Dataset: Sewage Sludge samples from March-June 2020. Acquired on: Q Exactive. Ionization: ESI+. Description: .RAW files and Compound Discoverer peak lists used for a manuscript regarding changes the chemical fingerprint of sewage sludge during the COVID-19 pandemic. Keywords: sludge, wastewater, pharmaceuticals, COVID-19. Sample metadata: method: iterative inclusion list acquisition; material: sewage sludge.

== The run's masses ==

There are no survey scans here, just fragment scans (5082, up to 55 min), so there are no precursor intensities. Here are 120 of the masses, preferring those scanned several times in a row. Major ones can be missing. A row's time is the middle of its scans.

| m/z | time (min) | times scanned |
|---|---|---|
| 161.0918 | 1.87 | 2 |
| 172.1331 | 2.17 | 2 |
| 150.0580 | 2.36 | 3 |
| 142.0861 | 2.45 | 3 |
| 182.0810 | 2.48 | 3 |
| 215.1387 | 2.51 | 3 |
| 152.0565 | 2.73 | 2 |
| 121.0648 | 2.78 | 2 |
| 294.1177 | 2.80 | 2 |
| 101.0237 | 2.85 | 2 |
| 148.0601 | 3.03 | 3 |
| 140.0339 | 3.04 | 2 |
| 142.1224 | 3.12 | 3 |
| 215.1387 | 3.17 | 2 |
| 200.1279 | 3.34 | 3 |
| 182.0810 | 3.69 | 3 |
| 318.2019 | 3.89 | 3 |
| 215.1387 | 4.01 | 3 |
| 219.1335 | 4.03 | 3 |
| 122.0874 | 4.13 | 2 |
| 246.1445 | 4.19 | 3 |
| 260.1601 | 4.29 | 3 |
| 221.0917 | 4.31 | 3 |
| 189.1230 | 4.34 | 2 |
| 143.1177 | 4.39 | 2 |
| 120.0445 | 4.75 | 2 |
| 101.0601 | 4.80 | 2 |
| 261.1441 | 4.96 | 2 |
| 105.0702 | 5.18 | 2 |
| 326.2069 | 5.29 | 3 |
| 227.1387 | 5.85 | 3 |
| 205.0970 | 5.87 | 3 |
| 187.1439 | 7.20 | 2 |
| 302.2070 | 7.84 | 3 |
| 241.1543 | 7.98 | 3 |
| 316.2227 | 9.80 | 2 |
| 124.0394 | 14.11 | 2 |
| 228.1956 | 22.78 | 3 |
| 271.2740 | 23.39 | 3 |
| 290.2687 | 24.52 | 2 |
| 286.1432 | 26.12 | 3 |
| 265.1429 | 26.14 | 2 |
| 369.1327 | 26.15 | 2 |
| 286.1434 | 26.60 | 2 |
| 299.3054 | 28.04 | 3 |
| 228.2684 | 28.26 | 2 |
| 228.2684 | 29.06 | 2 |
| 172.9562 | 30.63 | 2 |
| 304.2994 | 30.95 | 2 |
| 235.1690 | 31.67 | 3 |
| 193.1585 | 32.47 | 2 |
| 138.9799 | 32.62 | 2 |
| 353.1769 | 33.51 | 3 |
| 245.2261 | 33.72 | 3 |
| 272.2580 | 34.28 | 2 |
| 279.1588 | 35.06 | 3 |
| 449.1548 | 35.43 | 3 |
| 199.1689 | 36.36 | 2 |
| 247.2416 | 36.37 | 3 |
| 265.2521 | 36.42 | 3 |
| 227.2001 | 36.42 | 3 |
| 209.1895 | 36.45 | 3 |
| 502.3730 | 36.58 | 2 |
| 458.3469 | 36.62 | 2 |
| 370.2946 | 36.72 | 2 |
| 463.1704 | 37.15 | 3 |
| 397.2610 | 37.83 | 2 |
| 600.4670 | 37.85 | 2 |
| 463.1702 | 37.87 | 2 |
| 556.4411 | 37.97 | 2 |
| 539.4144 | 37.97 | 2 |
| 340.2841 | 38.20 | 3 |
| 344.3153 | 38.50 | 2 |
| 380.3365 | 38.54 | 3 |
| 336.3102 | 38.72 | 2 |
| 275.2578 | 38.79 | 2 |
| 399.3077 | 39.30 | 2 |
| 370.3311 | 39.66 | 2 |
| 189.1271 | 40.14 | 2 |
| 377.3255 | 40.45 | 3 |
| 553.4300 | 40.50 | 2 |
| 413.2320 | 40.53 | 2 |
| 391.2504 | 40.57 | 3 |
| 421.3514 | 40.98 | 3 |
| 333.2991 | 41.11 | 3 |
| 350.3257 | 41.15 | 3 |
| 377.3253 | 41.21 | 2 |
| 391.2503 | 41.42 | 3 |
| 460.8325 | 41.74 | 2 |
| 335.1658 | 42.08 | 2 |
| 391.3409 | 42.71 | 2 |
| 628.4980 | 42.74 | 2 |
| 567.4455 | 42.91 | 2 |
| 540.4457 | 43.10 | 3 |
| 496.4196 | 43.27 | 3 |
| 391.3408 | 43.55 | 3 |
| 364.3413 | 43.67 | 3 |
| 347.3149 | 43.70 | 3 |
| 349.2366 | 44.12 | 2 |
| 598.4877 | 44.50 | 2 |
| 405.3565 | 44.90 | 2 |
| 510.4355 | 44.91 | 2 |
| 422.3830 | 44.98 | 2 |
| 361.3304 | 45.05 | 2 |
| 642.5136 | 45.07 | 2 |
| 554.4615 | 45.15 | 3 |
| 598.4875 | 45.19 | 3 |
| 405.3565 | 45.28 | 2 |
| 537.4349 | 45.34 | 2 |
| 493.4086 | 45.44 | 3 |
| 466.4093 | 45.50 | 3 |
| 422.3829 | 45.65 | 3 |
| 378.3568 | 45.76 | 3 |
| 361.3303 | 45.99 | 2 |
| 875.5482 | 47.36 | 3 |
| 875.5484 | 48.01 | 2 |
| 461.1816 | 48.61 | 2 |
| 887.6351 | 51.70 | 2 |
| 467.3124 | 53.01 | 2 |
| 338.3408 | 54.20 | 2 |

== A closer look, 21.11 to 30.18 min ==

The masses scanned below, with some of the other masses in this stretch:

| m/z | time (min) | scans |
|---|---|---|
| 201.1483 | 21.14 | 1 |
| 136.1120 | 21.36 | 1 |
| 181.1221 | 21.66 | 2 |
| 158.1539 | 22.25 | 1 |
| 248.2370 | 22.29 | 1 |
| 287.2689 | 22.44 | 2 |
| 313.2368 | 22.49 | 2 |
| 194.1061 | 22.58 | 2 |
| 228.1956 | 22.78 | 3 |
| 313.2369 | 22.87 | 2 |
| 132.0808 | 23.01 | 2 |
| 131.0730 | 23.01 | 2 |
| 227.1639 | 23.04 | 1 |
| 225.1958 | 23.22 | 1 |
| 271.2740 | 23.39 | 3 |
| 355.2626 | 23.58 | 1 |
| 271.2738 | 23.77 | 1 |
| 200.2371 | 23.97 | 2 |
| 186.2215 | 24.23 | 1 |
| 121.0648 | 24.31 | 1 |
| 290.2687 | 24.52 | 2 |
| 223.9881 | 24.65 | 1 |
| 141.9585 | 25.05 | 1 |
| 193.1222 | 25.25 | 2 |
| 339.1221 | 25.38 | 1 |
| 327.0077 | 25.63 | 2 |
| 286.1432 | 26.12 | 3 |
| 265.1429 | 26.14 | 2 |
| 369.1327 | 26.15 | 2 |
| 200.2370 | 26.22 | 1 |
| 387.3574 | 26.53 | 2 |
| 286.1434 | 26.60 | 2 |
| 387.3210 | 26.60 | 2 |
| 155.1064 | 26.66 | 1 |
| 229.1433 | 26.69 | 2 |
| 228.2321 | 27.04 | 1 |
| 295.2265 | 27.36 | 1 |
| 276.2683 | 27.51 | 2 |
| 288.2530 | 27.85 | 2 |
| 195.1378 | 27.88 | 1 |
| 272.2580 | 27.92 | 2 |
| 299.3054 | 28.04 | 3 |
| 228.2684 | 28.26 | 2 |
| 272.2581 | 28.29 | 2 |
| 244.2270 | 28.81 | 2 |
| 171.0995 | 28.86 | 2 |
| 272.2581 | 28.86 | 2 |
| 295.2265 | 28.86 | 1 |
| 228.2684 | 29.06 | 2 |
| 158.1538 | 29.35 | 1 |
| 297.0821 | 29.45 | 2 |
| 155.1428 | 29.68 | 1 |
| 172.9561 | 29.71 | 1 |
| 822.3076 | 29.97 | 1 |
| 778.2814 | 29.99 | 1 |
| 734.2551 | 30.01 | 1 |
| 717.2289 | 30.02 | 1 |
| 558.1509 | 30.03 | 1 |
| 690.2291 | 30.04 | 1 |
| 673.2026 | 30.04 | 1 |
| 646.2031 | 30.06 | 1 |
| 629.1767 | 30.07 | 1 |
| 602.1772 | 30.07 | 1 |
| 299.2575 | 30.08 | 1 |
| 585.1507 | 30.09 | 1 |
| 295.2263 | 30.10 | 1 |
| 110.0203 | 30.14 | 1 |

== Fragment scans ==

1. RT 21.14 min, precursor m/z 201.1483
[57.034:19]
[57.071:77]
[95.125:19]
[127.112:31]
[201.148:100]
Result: The ion is C11H21O3+. A better scan would help confirm this. Confidence 0.98.
Annotated peaks: 57.034 C3H5O+; 57.071 C4H9+; 127.112 C8H15O+ (loss of C3H6O2); 201.148 C11H21O3+ (precursor)

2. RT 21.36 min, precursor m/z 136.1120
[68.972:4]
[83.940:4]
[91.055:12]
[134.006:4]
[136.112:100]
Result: The ion is C9H14N+.

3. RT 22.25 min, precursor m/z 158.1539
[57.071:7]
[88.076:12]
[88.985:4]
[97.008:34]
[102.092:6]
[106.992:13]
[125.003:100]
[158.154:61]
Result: Ion C9H20NO+, likely [M+H]+ of C9H19NO; structure open. Some main peaks are unassigned, so the spectrum may be mixed.

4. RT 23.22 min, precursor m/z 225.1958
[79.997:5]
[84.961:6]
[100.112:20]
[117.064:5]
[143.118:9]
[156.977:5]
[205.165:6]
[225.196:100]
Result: Tentatively Dicyclohexylurea, O=C(NC1CCCCC1)NC1CCCCC1 (C13H24N2O, [M+H]+). Confidence 0.62.
Annotated peaks: 100.112 C6H14N+; 143.118 C7H15N2O+ (loss of C6H10); 225.196 C13H25N2O+ (precursor)
Ranked candidates for C13H24N2O [M+H]+: Dicyclohexylurea, O=C(NC1CCCCC1)NC1CCCCC1: 62%; other: 38%

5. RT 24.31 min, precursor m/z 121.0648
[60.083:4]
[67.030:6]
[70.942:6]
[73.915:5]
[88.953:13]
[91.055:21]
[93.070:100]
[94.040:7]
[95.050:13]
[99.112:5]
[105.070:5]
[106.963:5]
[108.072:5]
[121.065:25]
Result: Best ion formula, uncertain: C8H9O+. May be an in-source fragment. Confidence 0.79.
Annotated peaks: 91.055 C7H7+ (loss of CH2O); 93.070 C7H9+ (loss of CO); 95.050 C6H7O+ (loss of C2H2); 121.065 C8H9O+ (precursor)

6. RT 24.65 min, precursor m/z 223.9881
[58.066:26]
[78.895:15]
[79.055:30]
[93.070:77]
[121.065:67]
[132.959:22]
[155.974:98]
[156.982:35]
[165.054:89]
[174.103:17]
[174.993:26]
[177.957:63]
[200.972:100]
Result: Likely inorganic or metal-containing ion. A better scan would help confirm this. Confidence 0.78.

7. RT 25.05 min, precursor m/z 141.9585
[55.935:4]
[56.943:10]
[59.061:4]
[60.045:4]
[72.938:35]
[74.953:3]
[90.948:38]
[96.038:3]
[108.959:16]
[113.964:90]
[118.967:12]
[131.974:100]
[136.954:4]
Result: Likely inorganic or metal-containing ion. Confidence 0.80.

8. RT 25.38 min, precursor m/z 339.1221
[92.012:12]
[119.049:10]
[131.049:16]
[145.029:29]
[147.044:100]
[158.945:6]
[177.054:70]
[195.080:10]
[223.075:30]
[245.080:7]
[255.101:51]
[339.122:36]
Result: Likely Demethoxycurcumin, COc1cc(C=CC(=O)CC(=O)C=Cc2ccc(O)cc2)ccc1O (C20H18O5, [M+H]+). Confidence 0.72.
Annotated peaks: 119.049 C8H7O+ (*C=Cc1ccc(O)cc1); 131.049 C9H7O+; 145.029 C9H5O2+; 147.044 C9H7O2+ coumaroyl acylium; 177.054 C10H9O3+ feruloyl acylium; 195.080 C14H11O+; 339.122 C20H19O5+ (precursor)
Ranked candidates for C20H18O5 [M+H]+: Demethoxycurcumin, COc1cc(C=CC(=O)CC(=O)C=Cc2ccc(O)cc2)ccc1O: 72%; other: 28%

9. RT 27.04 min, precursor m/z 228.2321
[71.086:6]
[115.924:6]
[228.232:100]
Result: The ion is C14H30NO+. A better scan would help confirm this.

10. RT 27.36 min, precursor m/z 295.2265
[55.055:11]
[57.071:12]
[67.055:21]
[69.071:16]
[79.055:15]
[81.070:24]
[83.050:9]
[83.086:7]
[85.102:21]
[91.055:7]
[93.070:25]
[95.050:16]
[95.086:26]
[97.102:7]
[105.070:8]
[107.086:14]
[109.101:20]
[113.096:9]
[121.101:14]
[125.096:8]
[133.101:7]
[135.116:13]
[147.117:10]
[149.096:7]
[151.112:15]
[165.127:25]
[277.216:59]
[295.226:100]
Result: Ion C18H31O3+, likely [M+H]+ of C18H30O3; structure open. Confidence 0.91.
Annotated peaks: 55.055 C4H7+; 57.071 C4H9+; 67.055 C5H7+; 69.071 C5H9+; 79.055 C6H7+; 81.070 C6H9+; 83.050 C5H7O+; 83.086 C6H11+; 85.102 C6H13+; 91.055 C7H7+; 93.070 C7H9+; 95.050 C6H7O+; 95.086 C7H11+; 97.102 C7H13+; 105.070 C8H9+; 107.086 C8H11+; 109.101 C8H13+; 113.096 C7H13O+; 121.101 C9H13+; 125.096 C8H13O+; 133.101 C10H13+; 147.117 C11H15+; 149.096 C10H13O+; 151.112 C10H15O+; 165.127 C11H17O+; 295.226 C18H31O3+ (precursor)

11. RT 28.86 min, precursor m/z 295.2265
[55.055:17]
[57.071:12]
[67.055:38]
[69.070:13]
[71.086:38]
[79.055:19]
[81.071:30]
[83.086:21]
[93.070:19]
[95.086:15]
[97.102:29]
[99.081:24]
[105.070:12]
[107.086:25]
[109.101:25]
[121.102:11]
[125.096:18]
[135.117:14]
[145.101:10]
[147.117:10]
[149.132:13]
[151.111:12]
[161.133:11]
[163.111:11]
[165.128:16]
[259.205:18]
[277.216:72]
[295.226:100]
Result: Fragments with one fitting formula: 165.128 C11H17O+, 161.133 C12H17+, 147.117 C11H15+, 135.117 C10H15+, 125.096 C8H13O+, 121.102 C9H13+, 109.101 C8H13+, 107.086 C8H11+, 105.070 C8H9+, 99.081 C6H11O+, 97.102 C7H13+, 95.086 C7H11+, 93.070 C7H9+, 83.086 C6H11+, 81.071 C6H9+, 79.055 C6H7+, 69.070 C5H9+.

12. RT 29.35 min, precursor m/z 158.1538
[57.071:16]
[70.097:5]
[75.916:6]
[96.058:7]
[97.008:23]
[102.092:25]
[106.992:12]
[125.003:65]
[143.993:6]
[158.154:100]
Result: Ion C9H20NO+, likely [M+H]+ of C9H19NO; structure open.

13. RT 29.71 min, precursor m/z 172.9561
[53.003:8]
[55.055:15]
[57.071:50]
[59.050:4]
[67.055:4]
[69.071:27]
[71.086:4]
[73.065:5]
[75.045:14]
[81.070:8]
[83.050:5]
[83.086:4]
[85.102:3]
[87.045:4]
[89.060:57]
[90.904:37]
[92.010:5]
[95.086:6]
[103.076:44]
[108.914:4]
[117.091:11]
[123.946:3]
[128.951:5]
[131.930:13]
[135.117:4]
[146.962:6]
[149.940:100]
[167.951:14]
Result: Likely inorganic or metal-containing ion. A better scan would help confirm this. Confidence 0.78.

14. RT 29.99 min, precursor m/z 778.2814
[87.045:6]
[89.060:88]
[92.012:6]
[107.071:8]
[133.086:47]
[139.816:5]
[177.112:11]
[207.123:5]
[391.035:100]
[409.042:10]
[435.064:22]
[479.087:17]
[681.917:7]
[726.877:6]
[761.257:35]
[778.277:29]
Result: Precursor loses NH3 to 761.257. Fragments with one fitting formula: 107.071 C4H11O3+, 89.060 C4H9O2+. Possible markers: 89.060 (polyethylene glycol unit).

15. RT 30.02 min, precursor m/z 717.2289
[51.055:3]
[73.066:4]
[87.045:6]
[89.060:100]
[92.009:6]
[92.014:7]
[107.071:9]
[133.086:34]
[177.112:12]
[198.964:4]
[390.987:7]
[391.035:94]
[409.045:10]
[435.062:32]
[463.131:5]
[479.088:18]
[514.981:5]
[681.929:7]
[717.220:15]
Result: Fragments with one fitting formula: 133.086 C6H13O3+, 107.071 C4H11O3+, 89.060 C4H9O2+, 87.045 C4H7O2+. Possible markers: 133.086 (polyethylene glycol unit), 89.060 (polyethylene glycol unit).

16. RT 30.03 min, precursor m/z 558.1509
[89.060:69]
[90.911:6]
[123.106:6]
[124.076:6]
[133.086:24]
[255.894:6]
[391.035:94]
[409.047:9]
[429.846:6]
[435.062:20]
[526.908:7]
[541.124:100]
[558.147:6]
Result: Fragments with one fitting formula: 124.076 C7H10NO+, 89.060 C4H9O2+. Possible markers: 89.060 (polyethylene glycol unit).

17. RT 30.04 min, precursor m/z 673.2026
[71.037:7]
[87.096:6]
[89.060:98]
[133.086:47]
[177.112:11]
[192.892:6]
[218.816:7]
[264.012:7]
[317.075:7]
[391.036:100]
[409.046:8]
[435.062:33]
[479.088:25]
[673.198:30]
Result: Fragments with one fitting formula: 133.086 C6H13O3+, 89.060 C4H9O2+. Possible markers: 133.086 (polyethylene glycol unit), 89.060 (polyethylene glycol unit).

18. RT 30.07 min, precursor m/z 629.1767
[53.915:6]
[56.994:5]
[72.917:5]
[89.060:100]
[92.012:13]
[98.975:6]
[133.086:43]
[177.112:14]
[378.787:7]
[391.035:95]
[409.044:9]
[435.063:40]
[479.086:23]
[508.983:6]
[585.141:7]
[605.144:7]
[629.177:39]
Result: Fragments with one fitting formula: 133.086 C6H13O3+, 89.060 C4H9O2+. Possible markers: 133.086 (polyethylene glycol unit), 89.060 (polyethylene glycol unit).

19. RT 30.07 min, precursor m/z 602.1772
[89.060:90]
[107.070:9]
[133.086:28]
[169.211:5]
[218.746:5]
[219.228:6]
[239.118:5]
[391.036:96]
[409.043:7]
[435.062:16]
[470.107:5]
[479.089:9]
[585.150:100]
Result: Fragments with one fitting formula: 107.070 C4H11O3+, 89.060 C4H9O2+. Possible markers: 89.060 (polyethylene glycol unit).

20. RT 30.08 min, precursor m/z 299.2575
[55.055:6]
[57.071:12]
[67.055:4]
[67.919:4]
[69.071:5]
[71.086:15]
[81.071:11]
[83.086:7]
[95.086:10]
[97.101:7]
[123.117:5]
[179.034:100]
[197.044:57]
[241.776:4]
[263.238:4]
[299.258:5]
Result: Best ion formula, uncertain: C18H35O3+. Some main peaks are unassigned, so the spectrum may be mixed.

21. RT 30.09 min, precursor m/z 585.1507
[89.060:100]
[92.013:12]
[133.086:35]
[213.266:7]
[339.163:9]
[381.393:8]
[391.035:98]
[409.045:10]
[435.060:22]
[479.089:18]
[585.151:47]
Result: Fragments with one fitting formula: 133.086 C6H13O3+, 89.060 C4H9O2+. Possible markers: 133.086 (polyethylene glycol unit), 89.060 (polyethylene glycol unit).

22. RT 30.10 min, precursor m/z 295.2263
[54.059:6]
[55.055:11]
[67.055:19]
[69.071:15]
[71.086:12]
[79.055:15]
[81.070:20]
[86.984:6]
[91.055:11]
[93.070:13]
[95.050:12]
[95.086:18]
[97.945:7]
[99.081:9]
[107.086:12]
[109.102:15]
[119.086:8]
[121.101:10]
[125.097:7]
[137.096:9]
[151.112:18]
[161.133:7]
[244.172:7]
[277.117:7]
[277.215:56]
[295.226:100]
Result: The ion is C18H31O3+. Confidence 1.00.
Annotated peaks: 55.055 C4H7+; 67.055 C5H7+; 69.071 C5H9+; 71.086 C5H11+; 79.055 C6H7+; 81.070 C6H9+; 91.055 C7H7+; 93.070 C7H9+; 95.050 C6H7O+; 95.086 C7H11+; 99.081 C6H11O+; 107.086 C8H11+; 109.102 C8H13+; 119.086 C9H11+; 121.101 C9H13+; 125.097 C8H13O+; 137.096 C9H13O+; 151.112 C10H15O+; 161.133 C12H17+; 295.226 C18H31O3+ (precursor)

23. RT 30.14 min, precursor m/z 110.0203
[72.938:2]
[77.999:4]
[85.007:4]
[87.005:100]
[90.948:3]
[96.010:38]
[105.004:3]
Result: Likely inorganic or metal-containing ion. Confidence 0.92.

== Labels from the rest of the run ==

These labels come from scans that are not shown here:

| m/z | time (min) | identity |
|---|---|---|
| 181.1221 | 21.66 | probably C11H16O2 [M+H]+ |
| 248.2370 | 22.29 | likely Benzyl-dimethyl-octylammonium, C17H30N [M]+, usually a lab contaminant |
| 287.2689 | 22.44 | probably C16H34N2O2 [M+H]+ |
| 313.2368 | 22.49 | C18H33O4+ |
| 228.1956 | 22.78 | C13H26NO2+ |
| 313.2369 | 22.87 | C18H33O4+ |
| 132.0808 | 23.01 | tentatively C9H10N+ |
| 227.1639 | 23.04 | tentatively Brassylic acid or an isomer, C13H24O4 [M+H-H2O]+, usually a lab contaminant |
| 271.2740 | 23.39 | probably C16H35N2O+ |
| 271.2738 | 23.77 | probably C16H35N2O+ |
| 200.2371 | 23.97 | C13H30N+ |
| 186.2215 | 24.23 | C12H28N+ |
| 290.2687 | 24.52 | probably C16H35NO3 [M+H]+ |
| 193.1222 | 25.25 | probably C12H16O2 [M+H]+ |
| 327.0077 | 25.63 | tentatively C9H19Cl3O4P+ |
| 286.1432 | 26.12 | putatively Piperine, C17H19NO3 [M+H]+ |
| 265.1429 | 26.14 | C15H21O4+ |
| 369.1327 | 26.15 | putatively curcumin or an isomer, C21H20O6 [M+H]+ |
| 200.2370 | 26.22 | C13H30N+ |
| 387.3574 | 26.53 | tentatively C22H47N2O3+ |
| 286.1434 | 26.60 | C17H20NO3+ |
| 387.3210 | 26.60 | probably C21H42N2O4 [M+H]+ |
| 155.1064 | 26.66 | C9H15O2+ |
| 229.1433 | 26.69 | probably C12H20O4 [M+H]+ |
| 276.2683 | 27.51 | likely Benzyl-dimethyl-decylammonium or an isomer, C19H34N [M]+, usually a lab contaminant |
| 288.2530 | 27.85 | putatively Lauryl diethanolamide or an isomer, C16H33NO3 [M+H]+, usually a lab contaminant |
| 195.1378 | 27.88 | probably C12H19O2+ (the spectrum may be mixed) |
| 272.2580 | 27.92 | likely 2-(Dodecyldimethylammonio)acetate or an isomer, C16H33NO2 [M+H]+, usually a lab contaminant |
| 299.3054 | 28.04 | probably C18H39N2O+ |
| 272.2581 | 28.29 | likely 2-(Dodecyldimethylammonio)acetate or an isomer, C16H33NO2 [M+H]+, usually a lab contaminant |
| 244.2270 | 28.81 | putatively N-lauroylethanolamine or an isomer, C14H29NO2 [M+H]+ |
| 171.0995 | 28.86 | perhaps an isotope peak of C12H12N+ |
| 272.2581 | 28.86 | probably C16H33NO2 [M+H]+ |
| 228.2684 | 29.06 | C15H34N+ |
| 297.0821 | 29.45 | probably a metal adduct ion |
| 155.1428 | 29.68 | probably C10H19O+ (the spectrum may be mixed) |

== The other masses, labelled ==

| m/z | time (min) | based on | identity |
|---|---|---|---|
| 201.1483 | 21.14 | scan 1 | probably C11H21O3+ |
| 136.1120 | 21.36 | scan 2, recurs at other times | probably C9H14N+ (perhaps background, or a peak's tail) |
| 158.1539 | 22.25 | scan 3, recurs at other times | probably C9H19NO [M+H]+ (the spectrum may be mixed) (perhaps background, or a peak's tail) |
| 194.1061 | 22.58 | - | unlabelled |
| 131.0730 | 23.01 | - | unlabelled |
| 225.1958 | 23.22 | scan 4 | tentatively Dicyclohexylurea, C13H24N2O [M+H]+, usually a lab contaminant |
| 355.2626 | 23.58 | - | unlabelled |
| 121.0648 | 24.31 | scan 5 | tentatively C8H9O+ |
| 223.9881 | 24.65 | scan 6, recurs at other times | probably an inorganic or metal-containing ion (perhaps background, or a peak's tail) |
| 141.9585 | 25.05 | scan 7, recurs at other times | probably an inorganic or metal-containing ion (perhaps background, or a peak's tail) |
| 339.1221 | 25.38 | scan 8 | likely Demethoxycurcumin, C20H18O5 [M+H]+ |
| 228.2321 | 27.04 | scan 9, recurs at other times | probably C14H30NO+ (perhaps background, or a peak's tail) |
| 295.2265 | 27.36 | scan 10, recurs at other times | probably C18H30O3 [M+H]+ (perhaps background, or a peak's tail) |
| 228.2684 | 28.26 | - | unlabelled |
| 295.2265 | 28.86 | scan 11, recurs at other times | unlabelled (perhaps background, or a peak's tail) |
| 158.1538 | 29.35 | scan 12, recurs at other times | probably C9H19NO [M+H]+ (perhaps background, or a peak's tail) |
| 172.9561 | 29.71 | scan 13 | probably an inorganic or metal-containing ion |
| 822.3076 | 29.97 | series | likely an ethoxylated polymer, in a series with steps of C2H4O |
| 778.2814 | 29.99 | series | likely an ethoxylated polymer, in a series with steps of C2H4O |
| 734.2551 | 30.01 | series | likely an ethoxylated polymer, in a series with steps of C2H4O |
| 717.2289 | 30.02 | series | likely an ethoxylated polymer, in a series with steps of C2H4O |
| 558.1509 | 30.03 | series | likely an ethoxylated polymer, in a series with steps of C2H4O |
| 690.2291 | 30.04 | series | likely an ethoxylated polymer, in a series with steps of C2H4O |
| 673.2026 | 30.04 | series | likely an ethoxylated polymer, in a series with steps of C2H4O |
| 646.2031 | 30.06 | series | likely an ethoxylated polymer, in a series with steps of C2H4O |
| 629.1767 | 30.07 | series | likely an ethoxylated polymer, in a series with steps of C2H4O |
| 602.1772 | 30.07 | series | likely an ethoxylated polymer, in a series with steps of C2H4O |
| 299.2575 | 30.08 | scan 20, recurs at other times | tentatively C18H35O3+ (the spectrum may be mixed) (perhaps background, or a peak's tail) |
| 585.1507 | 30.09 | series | likely an ethoxylated polymer, in a series with steps of C2H4O |
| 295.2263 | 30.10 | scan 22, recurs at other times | C18H31O3+ (perhaps background, or a peak's tail) |
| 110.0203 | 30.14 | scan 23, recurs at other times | probably an inorganic or metal-containing ion (perhaps background, or a peak's tail) |